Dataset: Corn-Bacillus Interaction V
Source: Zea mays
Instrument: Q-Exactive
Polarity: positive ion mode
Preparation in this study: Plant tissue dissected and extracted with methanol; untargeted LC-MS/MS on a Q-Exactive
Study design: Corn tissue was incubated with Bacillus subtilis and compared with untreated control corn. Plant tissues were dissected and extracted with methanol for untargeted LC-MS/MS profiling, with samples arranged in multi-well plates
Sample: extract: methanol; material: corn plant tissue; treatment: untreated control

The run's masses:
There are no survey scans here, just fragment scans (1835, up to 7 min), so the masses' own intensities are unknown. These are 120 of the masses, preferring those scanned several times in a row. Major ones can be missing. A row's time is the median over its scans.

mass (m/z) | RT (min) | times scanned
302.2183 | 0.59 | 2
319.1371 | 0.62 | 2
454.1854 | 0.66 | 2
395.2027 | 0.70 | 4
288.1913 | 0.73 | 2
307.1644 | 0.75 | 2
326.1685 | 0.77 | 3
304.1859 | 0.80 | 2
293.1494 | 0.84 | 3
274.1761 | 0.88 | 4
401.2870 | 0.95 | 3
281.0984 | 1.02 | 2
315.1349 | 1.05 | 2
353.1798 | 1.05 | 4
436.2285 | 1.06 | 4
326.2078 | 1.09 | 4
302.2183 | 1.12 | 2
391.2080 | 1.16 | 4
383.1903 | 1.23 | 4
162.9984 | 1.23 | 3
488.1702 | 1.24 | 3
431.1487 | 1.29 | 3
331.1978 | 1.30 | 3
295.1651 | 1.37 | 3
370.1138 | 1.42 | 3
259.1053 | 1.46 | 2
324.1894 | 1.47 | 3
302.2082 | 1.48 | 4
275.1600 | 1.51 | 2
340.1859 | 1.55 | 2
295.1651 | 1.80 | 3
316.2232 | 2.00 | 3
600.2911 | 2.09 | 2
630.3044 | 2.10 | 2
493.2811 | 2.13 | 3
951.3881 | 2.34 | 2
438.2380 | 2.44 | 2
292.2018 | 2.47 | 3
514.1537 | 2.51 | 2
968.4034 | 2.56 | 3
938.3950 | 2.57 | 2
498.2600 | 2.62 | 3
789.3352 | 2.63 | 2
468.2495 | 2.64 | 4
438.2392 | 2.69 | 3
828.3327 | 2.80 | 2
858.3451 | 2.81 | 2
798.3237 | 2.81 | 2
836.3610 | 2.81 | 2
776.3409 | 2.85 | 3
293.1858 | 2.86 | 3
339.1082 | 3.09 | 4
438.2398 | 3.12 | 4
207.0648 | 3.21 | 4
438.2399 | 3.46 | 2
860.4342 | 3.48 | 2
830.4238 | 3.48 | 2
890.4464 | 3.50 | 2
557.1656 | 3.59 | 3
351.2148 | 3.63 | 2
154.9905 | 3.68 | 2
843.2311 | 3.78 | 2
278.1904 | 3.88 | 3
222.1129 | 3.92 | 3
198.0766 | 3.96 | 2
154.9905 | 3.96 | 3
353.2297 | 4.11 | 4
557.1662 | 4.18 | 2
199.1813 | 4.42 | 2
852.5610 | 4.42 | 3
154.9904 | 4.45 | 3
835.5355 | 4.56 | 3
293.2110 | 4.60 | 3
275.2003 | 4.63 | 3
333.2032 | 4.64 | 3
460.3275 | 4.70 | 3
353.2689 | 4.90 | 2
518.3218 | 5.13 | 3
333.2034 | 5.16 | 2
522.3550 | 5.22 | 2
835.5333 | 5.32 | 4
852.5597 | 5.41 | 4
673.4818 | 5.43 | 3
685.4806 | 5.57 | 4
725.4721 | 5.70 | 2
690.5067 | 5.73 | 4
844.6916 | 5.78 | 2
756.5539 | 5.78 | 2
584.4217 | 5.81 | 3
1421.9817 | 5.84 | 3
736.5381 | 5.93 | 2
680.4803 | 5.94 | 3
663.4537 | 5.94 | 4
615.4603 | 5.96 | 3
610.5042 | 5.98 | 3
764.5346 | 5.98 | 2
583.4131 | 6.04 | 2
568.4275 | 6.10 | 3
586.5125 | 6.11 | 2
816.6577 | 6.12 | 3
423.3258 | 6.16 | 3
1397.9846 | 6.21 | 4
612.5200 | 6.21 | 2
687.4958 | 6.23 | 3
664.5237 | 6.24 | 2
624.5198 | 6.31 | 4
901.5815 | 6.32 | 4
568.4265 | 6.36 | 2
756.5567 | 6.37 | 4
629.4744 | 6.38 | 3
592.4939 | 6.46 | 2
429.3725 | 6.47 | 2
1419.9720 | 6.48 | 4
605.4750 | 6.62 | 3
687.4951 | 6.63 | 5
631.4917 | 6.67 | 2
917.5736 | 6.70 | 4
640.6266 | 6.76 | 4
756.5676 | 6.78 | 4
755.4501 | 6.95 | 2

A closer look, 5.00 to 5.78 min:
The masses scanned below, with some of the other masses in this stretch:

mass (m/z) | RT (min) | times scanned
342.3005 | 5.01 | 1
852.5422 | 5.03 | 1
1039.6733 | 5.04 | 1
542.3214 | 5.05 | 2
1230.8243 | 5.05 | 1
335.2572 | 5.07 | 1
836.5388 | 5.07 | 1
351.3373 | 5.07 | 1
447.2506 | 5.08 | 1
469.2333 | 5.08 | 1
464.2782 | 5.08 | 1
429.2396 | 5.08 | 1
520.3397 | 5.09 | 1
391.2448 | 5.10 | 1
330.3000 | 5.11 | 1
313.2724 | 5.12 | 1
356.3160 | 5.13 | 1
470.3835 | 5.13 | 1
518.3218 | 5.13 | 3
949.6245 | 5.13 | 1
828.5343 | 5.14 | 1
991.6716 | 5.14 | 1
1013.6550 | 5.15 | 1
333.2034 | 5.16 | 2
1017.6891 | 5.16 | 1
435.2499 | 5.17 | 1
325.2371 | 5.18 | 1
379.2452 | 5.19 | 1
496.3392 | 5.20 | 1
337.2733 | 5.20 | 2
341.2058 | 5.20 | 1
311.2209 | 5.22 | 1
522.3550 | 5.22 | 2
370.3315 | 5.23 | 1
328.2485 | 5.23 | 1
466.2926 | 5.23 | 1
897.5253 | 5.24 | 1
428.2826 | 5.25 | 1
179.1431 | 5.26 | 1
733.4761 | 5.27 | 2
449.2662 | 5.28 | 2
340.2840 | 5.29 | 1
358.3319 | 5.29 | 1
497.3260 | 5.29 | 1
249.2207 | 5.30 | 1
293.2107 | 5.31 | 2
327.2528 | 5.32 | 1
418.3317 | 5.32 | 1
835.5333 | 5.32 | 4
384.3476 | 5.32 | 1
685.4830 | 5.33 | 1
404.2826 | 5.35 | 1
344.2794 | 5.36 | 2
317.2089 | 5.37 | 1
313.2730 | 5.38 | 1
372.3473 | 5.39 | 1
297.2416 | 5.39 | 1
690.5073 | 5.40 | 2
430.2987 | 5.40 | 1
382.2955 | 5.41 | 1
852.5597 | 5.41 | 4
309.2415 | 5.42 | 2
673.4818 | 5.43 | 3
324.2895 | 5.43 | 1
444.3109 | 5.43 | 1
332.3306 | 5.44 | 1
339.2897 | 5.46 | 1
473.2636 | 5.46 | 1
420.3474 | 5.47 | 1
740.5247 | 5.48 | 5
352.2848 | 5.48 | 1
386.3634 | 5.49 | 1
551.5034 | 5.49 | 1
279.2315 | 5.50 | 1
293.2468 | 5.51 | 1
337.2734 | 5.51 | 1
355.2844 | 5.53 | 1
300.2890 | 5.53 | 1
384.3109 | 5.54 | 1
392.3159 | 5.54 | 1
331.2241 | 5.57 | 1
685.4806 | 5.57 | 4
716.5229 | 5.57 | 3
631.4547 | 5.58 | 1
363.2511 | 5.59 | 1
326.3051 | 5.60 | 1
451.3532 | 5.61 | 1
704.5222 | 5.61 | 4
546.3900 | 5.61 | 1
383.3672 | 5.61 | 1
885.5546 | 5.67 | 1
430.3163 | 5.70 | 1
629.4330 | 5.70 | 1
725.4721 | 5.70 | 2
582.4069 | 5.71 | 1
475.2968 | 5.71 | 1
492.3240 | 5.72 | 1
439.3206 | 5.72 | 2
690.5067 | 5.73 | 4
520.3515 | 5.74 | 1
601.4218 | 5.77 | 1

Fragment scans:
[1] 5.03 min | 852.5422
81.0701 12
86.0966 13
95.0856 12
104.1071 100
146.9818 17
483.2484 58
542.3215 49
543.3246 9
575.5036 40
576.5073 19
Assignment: Best ion formula, uncertain: C46H78NO13+. A better scan would help confirm this.
Peaks:
  575.5036 = C37H67O4+
  542.3215 = C32H46O7+•
  483.2484 = C24H37NO9+•
  104.1071 = C5H14NO+
  95.0856 = C7H11+
  86.0966 = C5H12N+
  81.0701 = C6H9+

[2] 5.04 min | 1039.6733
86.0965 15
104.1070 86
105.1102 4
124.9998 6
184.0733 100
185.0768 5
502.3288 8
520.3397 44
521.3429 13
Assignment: Best ion formula, uncertain: C52H101N2O14P2+. Class: Glycerophospholipids.
Peaks:
  184.0733 = C5H15NO4P+
  124.9998 = C2H6O4P+
  104.1070 = C5H14NO+
  86.0965 = C5H12N+

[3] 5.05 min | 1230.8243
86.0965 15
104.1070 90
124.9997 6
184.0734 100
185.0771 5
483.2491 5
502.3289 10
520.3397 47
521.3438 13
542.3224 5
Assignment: By mass alone: 104.1070 C5H14NO+, 86.0965 C5H12N+. No formula scored well. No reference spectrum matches.

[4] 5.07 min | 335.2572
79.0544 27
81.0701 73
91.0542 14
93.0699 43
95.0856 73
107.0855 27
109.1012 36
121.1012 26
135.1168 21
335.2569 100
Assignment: Best ion formula, uncertain: C19H36NaO3+. Another ion of the same compound would help confirm this.
Peaks:
  335.2569 = C19H36NaO3+ (precursor)
  135.1168 = C10H15+
  121.1012 = C9H13+
  109.1012 = C8H13+
  107.0855 = C8H11+
  95.0856 = C7H11+
  93.0699 = C7H9+
  91.0542 = C7H7+
  81.0701 = C6H9+
  79.0544 = C6H7+

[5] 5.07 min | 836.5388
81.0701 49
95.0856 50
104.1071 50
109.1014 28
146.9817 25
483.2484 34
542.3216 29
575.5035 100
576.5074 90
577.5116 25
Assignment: By mass alone: 109.1014 C8H13+, 104.1071 C5H14NO+, 95.0856 C7H11+, 81.0701 C6H9+. No formula scored well. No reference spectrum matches.

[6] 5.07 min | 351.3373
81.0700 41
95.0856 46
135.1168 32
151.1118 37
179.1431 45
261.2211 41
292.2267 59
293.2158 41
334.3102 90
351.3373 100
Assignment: The ion is C22H43N2O+.
Peaks:
  351.3373 = C22H43N2O+ (precursor)
  334.3102 = C22H40NO+ (loss of NH3)
  179.1431 = C12H19O+
  151.1118 = C10H15O+
  135.1168 = C10H15+
  95.0856 = C7H11+
  81.0700 = C6H9+

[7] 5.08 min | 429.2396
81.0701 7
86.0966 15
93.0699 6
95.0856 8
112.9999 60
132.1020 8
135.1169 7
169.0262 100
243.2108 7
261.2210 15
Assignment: By mass alone: 135.1169 C10H15+, 95.0856 C7H11+, 93.0699 C7H9+, 86.0966 C5H12N+, 81.0701 C6H9+. No formula scored well. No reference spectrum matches.

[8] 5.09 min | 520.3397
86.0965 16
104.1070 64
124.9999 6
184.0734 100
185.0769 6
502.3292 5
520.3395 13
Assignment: LPC 18:2, C26H50NO7P, [M+H]+; lysophosphatidylcholine by its class-specific fragments.
Peaks:
  520.3395 = C26H51NO7P+ (precursor)
  502.3292 = C26H49NO6P+ (loss of H2O)
  184.0734 = C5H15NO4P+
  124.9999 = C2H6O4P+
  104.1070 = C5H14NO+
  86.0965 = C5H12N+

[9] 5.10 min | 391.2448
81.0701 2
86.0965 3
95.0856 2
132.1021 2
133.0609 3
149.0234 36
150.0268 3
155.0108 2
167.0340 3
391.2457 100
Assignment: Best ion formula, uncertain: C21H36NaO5+.
Peaks:
  391.2457 = C21H36NaO5+ (precursor)
  167.0340 = C8H7O4+
  149.0234 = C8H5O3+
  95.0856 = C7H11+
  81.0701 = C6H9+

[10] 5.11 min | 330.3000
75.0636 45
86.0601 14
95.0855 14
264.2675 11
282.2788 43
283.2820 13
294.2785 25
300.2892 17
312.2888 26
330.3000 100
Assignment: The ion is C19H40NO3+.
Peaks:
  330.3000 = C19H40NO3+ (precursor)
  312.2888 = C19H38NO2+ (loss of H2O)
  300.2892 = C18H38NO2+ (loss of CH2O)
  294.2785 = C19H36NO+ (loss of 2 H2O)
  282.2788 = C18H36NO+ (loss of CH4O2)
  264.2675 = C18H34N+
  95.0855 = C7H11+
  86.0601 = C4H8NO+

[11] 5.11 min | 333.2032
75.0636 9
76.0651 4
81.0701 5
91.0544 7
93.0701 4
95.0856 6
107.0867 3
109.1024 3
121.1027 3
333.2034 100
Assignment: The ion is C18H30NaO4+.
Peaks:
  333.2034 = C18H30NaO4+ (precursor)
  109.1024 = C8H13+
  107.0867 = C8H11+
  95.0856 = C7H11+
  93.0701 = C7H9+
  91.0544 = C7H7+
  81.0701 = C6H9+

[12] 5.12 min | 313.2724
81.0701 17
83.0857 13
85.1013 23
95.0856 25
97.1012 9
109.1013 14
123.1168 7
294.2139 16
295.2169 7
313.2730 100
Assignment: Tentatively the lipid MG 16:0 (C19H38O4, [M+H-H2O]+).
Peaks:
  313.2730 = C19H37O3+ (precursor)
  123.1168 = C9H15+
  109.1013 = C8H13+
  97.1012 = C7H13+
  95.0856 = C7H11+
  85.1013 = C6H13+
  83.0857 = C6H11+
  81.0701 = C6H9+

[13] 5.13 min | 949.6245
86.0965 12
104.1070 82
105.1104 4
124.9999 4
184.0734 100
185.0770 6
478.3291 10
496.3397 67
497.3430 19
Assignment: By mass alone: 104.1070 C5H14NO+, 86.0965 C5H12N+. No formula scored well. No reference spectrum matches.

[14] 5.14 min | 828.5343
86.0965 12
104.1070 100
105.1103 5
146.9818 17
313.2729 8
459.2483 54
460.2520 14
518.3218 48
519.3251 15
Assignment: By mass alone: 104.1070 C5H14NO+, 86.0965 C5H12N+. No formula scored well. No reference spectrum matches.

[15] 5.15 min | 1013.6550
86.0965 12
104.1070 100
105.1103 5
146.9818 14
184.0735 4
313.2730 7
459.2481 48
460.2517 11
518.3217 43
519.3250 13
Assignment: The ion is C48H100N2NaO14P2+. Class: Glycerophospholipids.
Peaks:
  146.9818 = C2H5NaO4P+
  104.1070 = C5H14NO+
  86.0965 = C5H12N+

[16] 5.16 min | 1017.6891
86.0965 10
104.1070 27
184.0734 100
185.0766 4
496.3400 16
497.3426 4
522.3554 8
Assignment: By mass alone: 104.1070 C5H14NO+, 86.0965 C5H12N+. No formula scored well. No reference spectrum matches.

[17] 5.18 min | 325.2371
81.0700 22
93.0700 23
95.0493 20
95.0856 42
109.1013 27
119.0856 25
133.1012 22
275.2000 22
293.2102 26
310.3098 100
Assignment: The ion is C19H33O4+.
Peaks:
  293.2102 = C18H29O3+ (loss of CH4O)
  275.2000 = C18H27O2+
  133.1012 = C10H13+
  119.0856 = C9H11+
  109.1013 = C8H13+
  95.0856 = C7H11+
  95.0493 = C6H7O+
  93.0700 = C7H9+
  81.0700 = C6H9+

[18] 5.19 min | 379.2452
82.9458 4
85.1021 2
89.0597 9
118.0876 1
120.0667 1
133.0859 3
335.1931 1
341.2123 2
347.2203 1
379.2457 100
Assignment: Ion C20H36NaO5+, likely [M+Na]+ of C20H36O5; structure open. A better scan would help confirm this.
Peaks:
  379.2457 = C20H36NaO5+ (precursor)
  347.2203 = C19H32NaO4+ (loss of CH4O)
  85.1021 = C6H13+

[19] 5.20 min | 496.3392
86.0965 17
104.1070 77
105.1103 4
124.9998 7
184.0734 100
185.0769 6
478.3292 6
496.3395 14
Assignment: [M+H]+ of LPC 16:0, C24H50NO7P (rule-based lipid annotation).
Peaks:
  496.3395 = C24H51NO7P+ (precursor)
  478.3292 = C24H49NO6P+ (loss of H2O)
  184.0734 = C5H15NO4P+
  124.9998 = C2H6O4P+
  104.1070 = C5H14NO+
  86.0965 = C5H12N+

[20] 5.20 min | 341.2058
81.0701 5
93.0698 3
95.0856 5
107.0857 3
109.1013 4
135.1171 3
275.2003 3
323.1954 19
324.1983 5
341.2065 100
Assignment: Ion C20H30NaO3+, likely [M+Na]+ of C20H30O3; structure open.
Peaks:
  341.2065 = C20H30NaO3+ (precursor)
  275.2003 = C18H27O2+ (loss of C2H3NaO)
  135.1171 = C10H15+
  109.1013 = C8H13+
  107.0857 = C8H11+
  95.0856 = C7H11+
  93.0698 = C7H9+
  81.0701 = C6H9+

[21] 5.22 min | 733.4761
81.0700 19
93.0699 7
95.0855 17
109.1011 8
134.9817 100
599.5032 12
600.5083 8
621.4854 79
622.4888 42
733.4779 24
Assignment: Tentatively CCCCCC=CCC=CCCCCCCCC(=O)OCC(COP(=O)(O)OC)OC(=O)CCCCCCCC=CCC=CCCCCC or a related isomer (C40H71O8P, [M+Na]+).
Peaks:
  733.4779 = C40H71NaO8P+ (precursor)
  134.9817 = CH5NaO4P+
  109.1011 = C8H13+
  95.0855 = C7H11+
  93.0699 = C7H9+
  81.0700 = C6H9+

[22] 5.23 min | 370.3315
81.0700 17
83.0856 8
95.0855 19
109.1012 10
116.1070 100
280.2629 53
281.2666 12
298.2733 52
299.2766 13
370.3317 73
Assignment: Tentatively the lipid Cer 22:1;O2 (C22H43NO3, [M+H]+).
Peaks:
  370.3317 = C22H44NO3+ (precursor)
  298.2733 = C18H36NO2+ (loss of C4H8O)
  280.2629 = C18H34NO+ (loss of C4H10O2)
  116.1070 = C6H14NO+
  109.1012 = C8H13+
  95.0855 = C7H11+
  83.0856 = C6H11+
  81.0700 = C6H9+

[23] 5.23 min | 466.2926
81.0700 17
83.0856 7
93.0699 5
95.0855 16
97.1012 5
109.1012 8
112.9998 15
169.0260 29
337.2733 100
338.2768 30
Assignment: Tentatively CCCCCC=CCC=CCCCCCCCC(=O)OCC(O)COP(=O)(O)OC or a related isomer (C22H41O7P, [M+NH4]+). Class: Glycerophospholipids.
Peaks:
  337.2733 = C21H37O3+
  169.0260 = C4H10O5P+
  112.9998 = CH6O4P+
  109.1012 = C8H13+
  97.1012 = C7H13+
  95.0855 = C7H11+
  93.0699 = C7H9+
  83.0856 = C6H11+
  81.0700 = C6H9+

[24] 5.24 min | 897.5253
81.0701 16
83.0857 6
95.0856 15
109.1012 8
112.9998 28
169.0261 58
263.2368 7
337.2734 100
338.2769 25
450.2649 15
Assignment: Comes out with scan 23, and the two masses fit one molecule, C22H41O7P, as [M+NH4]+ there and [2M+H]+ here. The ion is then C44H83O14P2+.
Peaks:
  337.2734 = C21H37O3+
  263.2368 = C18H31O+
  169.0261 = C4H10O5P+
  112.9998 = CH6O4P+
  109.1012 = C8H13+
  95.0856 = C7H11+
  83.0857 = C6H11+
  81.0701 = C6H9+

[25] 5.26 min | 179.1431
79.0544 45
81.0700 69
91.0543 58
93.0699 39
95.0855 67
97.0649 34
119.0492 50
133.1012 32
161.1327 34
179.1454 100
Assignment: Neutral losses: H2O to 161.1327, C2H6O to 133.1012. Candidate ion formulas, none certain: C12H19O+ 0.90. If C12H19O+: peaks explained: 161.1327 C12H17+, 133.1012 C10H13+, 97.0649 C6H9O+, 95.0855 C7H11+, 93.0699 C7H9+, 91.0543 C7H7+, 81.0700 C6H9+, 79.0544 C6H7+. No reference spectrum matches.

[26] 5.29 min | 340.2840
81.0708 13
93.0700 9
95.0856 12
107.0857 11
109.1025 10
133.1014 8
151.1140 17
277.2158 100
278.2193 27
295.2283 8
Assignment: The ion is C20H38NO3+.
Peaks:
  295.2283 = C18H31O3+ (loss of C2H7N)
  277.2158 = C18H29O2+
  133.1014 = C10H13+
  107.0857 = C8H11+
  95.0856 = C7H11+
  93.0700 = C7H9+
  81.0708 = C6H9+

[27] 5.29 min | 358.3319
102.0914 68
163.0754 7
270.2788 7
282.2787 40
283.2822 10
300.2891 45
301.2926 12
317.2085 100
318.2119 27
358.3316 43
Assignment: Ion C21H44NO3+, likely [M+H]+ of C21H43NO3; structure open.
Peaks:
  358.3316 = C21H44NO3+ (precursor)
  300.2891 = C18H38NO2+ (loss of C3H6O)
  282.2787 = C18H36NO+ (loss of C3H8O2)
  270.2788 = C17H36NO+ (loss of C4H8O2)
  102.0914 = C5H12NO+

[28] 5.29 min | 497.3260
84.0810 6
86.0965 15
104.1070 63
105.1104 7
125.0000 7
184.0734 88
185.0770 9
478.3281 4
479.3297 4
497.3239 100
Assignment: By mass alone: 104.1070 C5H14NO+, 86.0965 C5H12N+, 84.0810 C5H10N+. No formula scored well. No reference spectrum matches.

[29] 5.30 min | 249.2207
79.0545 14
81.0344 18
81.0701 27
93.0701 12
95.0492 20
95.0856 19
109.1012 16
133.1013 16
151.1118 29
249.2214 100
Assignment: The ion is C17H29O+.
Peaks:
  249.2214 = C17H29O+ (precursor)
  151.1118 = C10H15O+ (loss of C7H14)
  133.1013 = C10H13+
  109.1012 = C8H13+
  95.0856 = C7H11+
  95.0492 = C6H7O+
  93.0701 = C7H9+
  81.0701 = C6H9+
  81.0344 = C5H5O+
  79.0545 = C6H7+

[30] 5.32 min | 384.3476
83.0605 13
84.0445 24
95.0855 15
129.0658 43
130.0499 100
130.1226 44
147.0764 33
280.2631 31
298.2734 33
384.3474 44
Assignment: Best ion formula, uncertain: C23H46NO3+. A better scan would help confirm this.
Peaks:
  384.3474 = C23H46NO3+ (precursor)
  298.2734 = C18H36NO2+ (loss of C5H10O)
  280.2631 = C18H34NO+
  130.1226 = C7H16NO+
  130.0499 = C5H8NO3+
  95.0855 = C7H11+
  84.0445 = C4H6NO+

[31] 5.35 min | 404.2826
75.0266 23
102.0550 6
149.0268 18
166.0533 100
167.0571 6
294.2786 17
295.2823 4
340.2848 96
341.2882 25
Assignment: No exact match. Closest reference: Met-C16:0, CCCCCCCCCCCCCCCC(=O)NC(CCSC)C(=O)O ([M+H]+ 388.2880), shifted by +15.9949 (+O). 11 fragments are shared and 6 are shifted. Formula C21H41NO4S, [M+H]+. Treat the relationship as a lead only.
Peaks:
  340.2848 = C20H38NO3+ (loss of CH4OS)
  294.2786 = C19H36NO+
  166.0533 = C5H12NO3S+
  149.0268 = C5H9O3S+
  102.0550 = C4H8NO2+

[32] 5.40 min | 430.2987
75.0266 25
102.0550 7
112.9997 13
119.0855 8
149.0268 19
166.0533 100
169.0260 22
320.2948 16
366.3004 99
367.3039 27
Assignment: Ion C23H44NO4S+, likely [M+H]+ of C23H43NO4S; structure open. Class: Carboxylic acids and derivatives.
Peaks:
  366.3004 = C22H40NO3+ (loss of CH4OS)
  320.2948 = C21H38NO+
  166.0533 = C5H12NO3S+
  149.0268 = C5H9O3S+
  119.0855 = C9H11+
  102.0550 = C4H8NO2+
  75.0266 = C3H7S+

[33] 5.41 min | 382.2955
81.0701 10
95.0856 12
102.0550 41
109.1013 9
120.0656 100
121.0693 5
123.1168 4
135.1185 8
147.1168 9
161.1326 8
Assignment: The ion is C22H40NO4+.
Peaks:
  161.1326 = C12H17+
  147.1168 = C11H15+
  123.1168 = C9H15+
  120.0656 = C4H10NO3+
  109.1013 = C8H13+
  102.0550 = C4H8NO2+
  95.0856 = C7H11+
  81.0701 = C6H9+

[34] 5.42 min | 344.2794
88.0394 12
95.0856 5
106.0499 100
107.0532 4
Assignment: C19H37NO4, seen as [M+H]+. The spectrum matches Ser-C16:0, CCCCCCCCCCCCCCCC(=O)NC(CO)C(=O)O (MSI level 2). Chain isomers are possible.
Peaks:
  106.0499 = C3H8NO3+
  95.0856 = C7H11+
  88.0394 = C3H6NO2+

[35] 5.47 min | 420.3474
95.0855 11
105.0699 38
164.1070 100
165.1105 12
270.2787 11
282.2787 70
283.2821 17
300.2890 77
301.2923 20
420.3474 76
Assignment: Ion C26H46NO3+, likely [M+H]+ of C26H45NO3; structure open.
Peaks:
  420.3474 = C26H46NO3+ (precursor)
  300.2890 = C18H38NO2+
  282.2787 = C18H36NO+
  270.2787 = C17H36NO+
  164.1070 = C10H14NO+
  105.0699 = C8H9+
  95.0855 = C7H11+

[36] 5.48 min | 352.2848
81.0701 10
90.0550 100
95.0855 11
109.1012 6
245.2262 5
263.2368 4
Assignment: Lipid FA 18:2 amide of alanine (C21H37NO3, [M+H]+), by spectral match. The chain is known only by its carbons and double bonds.
Peaks:
  263.2368 = C18H31O+ (loss of C3H7NO2)
  245.2262 = C18H29+
  109.1012 = C8H13+
  95.0855 = C7H11+
  90.0550 = C3H8NO2+
  81.0701 = C6H9+

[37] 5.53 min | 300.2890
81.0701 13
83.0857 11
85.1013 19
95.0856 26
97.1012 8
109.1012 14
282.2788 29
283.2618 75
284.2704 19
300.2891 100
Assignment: The ion is C18H38NO2+.
Peaks:
  300.2891 = C18H38NO2+ (precursor)
  283.2618 = C18H35O2+ (loss of NH3)
  282.2788 = C18H36NO+ (loss of H2O)
  109.1012 = C8H13+
  97.1012 = C7H13+
  95.0856 = C7H11+
  85.1013 = C6H13+
  83.0857 = C6H11+
  81.0701 = C6H9+

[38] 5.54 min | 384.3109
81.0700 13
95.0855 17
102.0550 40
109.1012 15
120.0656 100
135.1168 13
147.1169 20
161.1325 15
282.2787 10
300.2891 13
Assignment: [M+H]+ of C22H41NO4. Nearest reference: FA 18:1 amide of threonine; the fit is partial. The chain is known only by its carbons and double bonds. (N-acyl amide).
Peaks:
  135.1168 = C10H15+
  120.0656 = C4H10NO3+
  109.1012 = C8H13+
  102.0550 = C4H8NO2+
  95.0855 = C7H11+
  81.0700 = C6H9+

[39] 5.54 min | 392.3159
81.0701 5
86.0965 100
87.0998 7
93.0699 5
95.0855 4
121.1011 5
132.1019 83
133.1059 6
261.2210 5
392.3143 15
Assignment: Ion C24H42NO3+, likely [M+H]+ of C24H41NO3; structure open. Class: Carboxylic acids and derivatives.
Peaks:
  392.3143 = C24H42NO3+ (precursor)
  261.2210 = C18H29O+
  132.1019 = C6H14NO2+
  121.1011 = C9H13+
  95.0855 = C7H11+
  93.0699 = C7H9+
  86.0965 = C5H12N+
  81.0701 = C6H9+

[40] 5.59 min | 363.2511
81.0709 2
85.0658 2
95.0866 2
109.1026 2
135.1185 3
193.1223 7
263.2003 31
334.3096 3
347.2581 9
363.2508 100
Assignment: Ion C20H36NaO4+, likely [M+Na]+ of C20H36O4; structure open. Another ion of the same compound would help confirm this.
Peaks:
  363.2508 = C20H36NaO4+ (precursor)
  263.2003 = C17H27O2+
  193.1223 = C12H17O2+
  95.0866 = C7H11+
  85.0658 = C5H9O+
  81.0709 = C6H9+

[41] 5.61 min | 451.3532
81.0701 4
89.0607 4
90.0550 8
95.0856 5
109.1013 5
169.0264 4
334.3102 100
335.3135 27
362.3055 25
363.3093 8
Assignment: Ion C26H47N2O4+, likely [M+H]+ of C26H46N2O4; structure open. Class: Carboxylic acids and derivatives.
Peaks:
  362.3055 = C23H40NO2+ (loss of C3H7NO2)
  334.3102 = C22H40NO+
  109.1013 = C8H13+
  95.0856 = C7H11+
  90.0550 = C3H8NO2+
  81.0701 = C6H9+

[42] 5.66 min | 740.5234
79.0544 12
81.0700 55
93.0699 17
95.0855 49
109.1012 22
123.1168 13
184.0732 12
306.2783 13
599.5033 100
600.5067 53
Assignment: The ion is C41H75NO8P+.
Peaks:
  599.5033 = C39H67O4+
  306.2783 = C20H36NO+
  184.0732 = C5H15NO4P+
  123.1168 = C9H15+
  109.1012 = C8H13+
  95.0855 = C7H11+
  93.0699 = C7H9+
  81.0700 = C6H9+
  79.0544 = C6H7+

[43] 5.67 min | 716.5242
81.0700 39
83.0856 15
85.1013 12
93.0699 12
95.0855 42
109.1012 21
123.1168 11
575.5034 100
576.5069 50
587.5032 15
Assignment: Level 3: PE 34:2 | C39H74NO8P | [M+H]+.
Peaks:
  587.5032 = C38H67O4+
  575.5034 = C37H67O4+
  123.1168 = C9H15+
  109.1012 = C8H13+
  95.0855 = C7H11+
  93.0699 = C7H9+
  85.1013 = C6H13+
  83.0856 = C6H11+
  81.0700 = C6H9+

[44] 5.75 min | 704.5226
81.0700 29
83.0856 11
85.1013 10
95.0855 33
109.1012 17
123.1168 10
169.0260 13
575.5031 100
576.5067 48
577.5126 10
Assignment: The ion is C38H75NO8P+. Class: Glycerophospholipids.
Peaks:
  575.5031 = C37H67O4+
  169.0260 = C4H10O5P+
  123.1168 = C9H15+
  109.1012 = C8H13+
  95.0855 = C7H11+
  85.1013 = C6H13+
  83.0856 = C6H11+
  81.0700 = C6H9+

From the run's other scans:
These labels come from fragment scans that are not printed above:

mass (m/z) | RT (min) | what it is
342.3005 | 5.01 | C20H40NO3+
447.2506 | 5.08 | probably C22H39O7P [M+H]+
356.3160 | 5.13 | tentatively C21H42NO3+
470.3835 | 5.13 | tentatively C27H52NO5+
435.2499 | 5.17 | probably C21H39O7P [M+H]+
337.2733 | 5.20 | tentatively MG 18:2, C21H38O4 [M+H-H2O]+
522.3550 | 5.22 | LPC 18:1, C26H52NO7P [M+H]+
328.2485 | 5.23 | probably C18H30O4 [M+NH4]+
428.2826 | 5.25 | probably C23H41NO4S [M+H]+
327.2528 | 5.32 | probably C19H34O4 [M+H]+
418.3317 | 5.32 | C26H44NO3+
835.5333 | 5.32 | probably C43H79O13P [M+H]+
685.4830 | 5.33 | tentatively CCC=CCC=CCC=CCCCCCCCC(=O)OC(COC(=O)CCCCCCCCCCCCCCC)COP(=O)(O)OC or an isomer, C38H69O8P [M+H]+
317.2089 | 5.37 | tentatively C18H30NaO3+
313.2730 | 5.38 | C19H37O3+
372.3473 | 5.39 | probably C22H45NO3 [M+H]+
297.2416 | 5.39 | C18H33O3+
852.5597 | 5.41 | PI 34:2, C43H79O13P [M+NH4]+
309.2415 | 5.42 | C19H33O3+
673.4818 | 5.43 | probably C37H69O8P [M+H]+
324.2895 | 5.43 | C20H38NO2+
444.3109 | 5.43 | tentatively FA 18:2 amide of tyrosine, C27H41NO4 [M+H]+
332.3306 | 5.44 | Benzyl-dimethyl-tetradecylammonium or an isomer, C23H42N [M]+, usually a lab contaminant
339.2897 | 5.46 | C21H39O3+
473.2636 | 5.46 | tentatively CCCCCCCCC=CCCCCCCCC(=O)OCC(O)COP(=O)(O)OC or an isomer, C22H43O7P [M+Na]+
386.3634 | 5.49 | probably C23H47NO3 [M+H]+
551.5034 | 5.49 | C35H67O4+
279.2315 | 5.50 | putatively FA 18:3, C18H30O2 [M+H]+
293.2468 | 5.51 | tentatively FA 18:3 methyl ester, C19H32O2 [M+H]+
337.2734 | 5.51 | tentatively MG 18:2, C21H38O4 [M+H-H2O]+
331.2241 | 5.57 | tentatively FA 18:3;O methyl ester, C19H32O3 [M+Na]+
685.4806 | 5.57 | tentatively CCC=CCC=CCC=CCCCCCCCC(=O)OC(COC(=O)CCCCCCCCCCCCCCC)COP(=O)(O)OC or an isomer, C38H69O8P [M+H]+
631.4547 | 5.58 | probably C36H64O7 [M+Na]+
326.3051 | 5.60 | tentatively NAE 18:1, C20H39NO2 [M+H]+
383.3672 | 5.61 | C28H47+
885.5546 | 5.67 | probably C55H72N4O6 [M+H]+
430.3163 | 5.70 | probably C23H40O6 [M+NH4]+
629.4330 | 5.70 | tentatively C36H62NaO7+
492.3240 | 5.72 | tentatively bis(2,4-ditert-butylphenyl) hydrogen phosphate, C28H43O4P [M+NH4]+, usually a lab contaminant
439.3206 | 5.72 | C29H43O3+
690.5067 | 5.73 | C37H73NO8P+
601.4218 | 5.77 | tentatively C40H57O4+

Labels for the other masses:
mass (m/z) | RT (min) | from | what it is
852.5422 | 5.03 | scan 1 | tentatively C46H78NO13+
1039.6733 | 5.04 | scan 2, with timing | probably [2M+H]+ of the molecule that gives 520.3397 (LPC 18:2)
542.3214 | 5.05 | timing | probably [M+Na]+ of the molecule that gives 520.3397 (LPC 18:2)
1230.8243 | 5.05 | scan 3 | not assigned
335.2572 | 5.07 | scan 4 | tentatively C19H36NaO3+
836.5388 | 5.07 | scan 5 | not assigned
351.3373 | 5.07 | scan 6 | C22H43N2O+
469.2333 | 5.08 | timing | probably [M+Na]+ of the molecule that gives 447.2506 (C22H39O7P)
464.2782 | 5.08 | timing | probably [M+NH4]+ of the molecule that gives 447.2506 (C22H39O7P)
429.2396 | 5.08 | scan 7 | not assigned
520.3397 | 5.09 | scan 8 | LPC 18:2, C26H50NO7P [M+H]+
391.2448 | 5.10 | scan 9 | tentatively C21H36NaO5+
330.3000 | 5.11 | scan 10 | C19H40NO3+
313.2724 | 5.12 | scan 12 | tentatively MG 16:0, C19H38O4 [M+H-H2O]+
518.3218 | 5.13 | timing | probably [M+Na]+ of the molecule that gives 496.3392 (LPC 16:0)
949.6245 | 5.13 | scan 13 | not assigned
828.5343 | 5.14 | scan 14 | not assigned
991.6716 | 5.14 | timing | probably [2M+H]+ of the molecule that gives 496.3392 (LPC 16:0)
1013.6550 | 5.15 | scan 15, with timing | probably [2M+Na]+ of the molecule that gives 496.3392 (LPC 16:0)
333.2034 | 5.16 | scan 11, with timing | probably [M+Na]+ of the molecule that gives 328.2485 (C18H30O4)
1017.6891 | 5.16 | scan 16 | not assigned
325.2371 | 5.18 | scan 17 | C19H33O4+
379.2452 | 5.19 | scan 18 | probably C20H36O5 [M+Na]+
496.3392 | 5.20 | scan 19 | LPC 16:0, C24H50NO7P [M+H]+
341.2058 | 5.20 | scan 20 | probably C20H30O3 [M+Na]+
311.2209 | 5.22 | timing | probably [M+H]+ of the molecule that gives 328.2485 (C18H30O4)
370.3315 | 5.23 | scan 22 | tentatively Cer 22:1;O2, C22H43NO3 [M+H]+
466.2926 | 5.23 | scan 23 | tentatively CCCCCC=CCC=CCCCCCCCC(=O)OCC(O)COP(=O)(O)OC or an isomer, C22H41O7P [M+NH4]+
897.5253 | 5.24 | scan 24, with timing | probably [2M+H]+ of the molecule that gives 466.2926 (tentatively CCCCCC=CCC=CCCCCCCCC(=O)OCC(O)COP(=O)(O)OC or an isomer)
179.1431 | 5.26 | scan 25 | not assigned
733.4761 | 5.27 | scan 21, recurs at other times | tentatively CCCCCC=CCC=CCCCCCCCC(=O)OCC(COP(=O)(O)OC)OC(=O)CCCCCCCC=CCC=CCCCCC or an isomer, C40H71O8P [M+Na]+ (perhaps background, or a peak's tail)
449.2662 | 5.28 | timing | probably [M+H]+ of the molecule that gives 466.2926 (tentatively CCCCCC=CCC=CCCCCCCCC(=O)OCC(O)COP(=O)(O)OC or an isomer)
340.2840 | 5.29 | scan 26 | C20H38NO3+
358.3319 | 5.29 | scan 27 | probably C21H43NO3 [M+H]+
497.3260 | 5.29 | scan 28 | not assigned
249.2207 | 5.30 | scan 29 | C17H29O+
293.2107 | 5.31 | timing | probably [M+H-H2O]+ of the molecule that gives 328.2485 (C18H30O4)
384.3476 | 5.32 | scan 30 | tentatively C23H46NO3+
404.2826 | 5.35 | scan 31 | probably C21H41NO4S [M+H]+
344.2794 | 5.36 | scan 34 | putatively Ser-C16:0 or an isomer, C19H37NO4 [M+H]+
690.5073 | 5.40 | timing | probably [M+NH4]+ of the molecule that gives 673.4818 (C37H69O8P)
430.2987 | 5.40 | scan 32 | probably C23H43NO4S [M+H]+
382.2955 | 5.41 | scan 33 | C22H40NO4+
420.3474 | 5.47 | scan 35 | probably C26H45NO3 [M+H]+
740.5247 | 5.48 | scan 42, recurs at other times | C41H75NO8P+ (perhaps background, or a peak's tail)
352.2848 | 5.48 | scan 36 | putatively FA 18:2 amide of alanine, C21H37NO3 [M+H]+
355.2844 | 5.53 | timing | probably [M+H]+ of the molecule that gives 337.2734 (tentatively MG 18:2)
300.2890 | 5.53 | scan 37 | C18H38NO2+
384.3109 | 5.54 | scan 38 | tentatively FA 18:1 amide of threonine or an isomer, C22H41NO4 [M+H]+
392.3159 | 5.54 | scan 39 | probably C24H41NO3 [M+H]+
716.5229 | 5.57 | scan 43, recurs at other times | PE 34:2, C39H74NO8P [M+H]+ (perhaps background, or a peak's tail)
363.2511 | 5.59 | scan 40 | probably C20H36O4 [M+Na]+
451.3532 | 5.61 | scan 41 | probably C26H46N2O4 [M+H]+
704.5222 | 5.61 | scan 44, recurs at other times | C38H75NO8P+ (perhaps background, or a peak's tail)
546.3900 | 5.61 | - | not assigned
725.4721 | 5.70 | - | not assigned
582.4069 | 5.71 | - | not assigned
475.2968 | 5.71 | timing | probably [M+H]+ of the molecule that gives 492.3240 (C28H43O4P), usually a lab contaminant
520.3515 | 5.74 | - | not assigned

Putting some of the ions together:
- At 5.08 min, 3 masses probably come from one molecule, C22H39O7P: 447.2506 [M+H]+, 469.2333 [M+Na]+ and 464.2782 [M+NH4]+.
- At 5.09 min, 3 masses probably come from one molecule, LPC 18:2 (C26H50NO7P): 520.3397 [M+H]+, 542.3214 [M+Na]+ and 1039.6733 [2M+H]+.
- At 5.20 min, 4 masses probably come from one molecule, LPC 16:0 (C24H50NO7P): 496.3392 [M+H]+, 518.3218 [M+Na]+, 991.6716 [2M+H]+ and 1013.6550 [2M+Na]+.
- At 5.23 min, 4 masses probably come from one molecule, C18H30O4: 328.2485 [M+NH4]+, 311.2209 [M+H]+, 333.2034 [M+Na]+ and 293.2107 [M+H-H2O]+.
- At 5.23 min, 3 masses probably come from one molecule, tentatively CCCCCC=CCC=CCCCCCCCC(=O)OCC(O)COP(=O)(O)OC or an isomer (C22H41O7P): 466.2926 [M+NH4]+, 449.2662 [M+H]+ and 897.5253 [2M+H]+.
- At 5.43 min, 2 masses probably come from one molecule, C37H69O8P: 673.4818 [M+H]+ and 690.5073 [M+NH4]+.
- At 5.51 min, 2 masses probably come from one molecule, tentatively MG 18:2 (C21H38O4): 337.2734 [M+H-H2O]+ and 355.2844 [M+H]+.
- At 5.72 min, 2 masses probably come from one molecule, tentatively bis(2,4-ditert-butylphenyl) hydrogen phosphate (C28H43O4P), usually a lab contaminant: 492.3240 [M+NH4]+ and 475.2968 [M+H]+.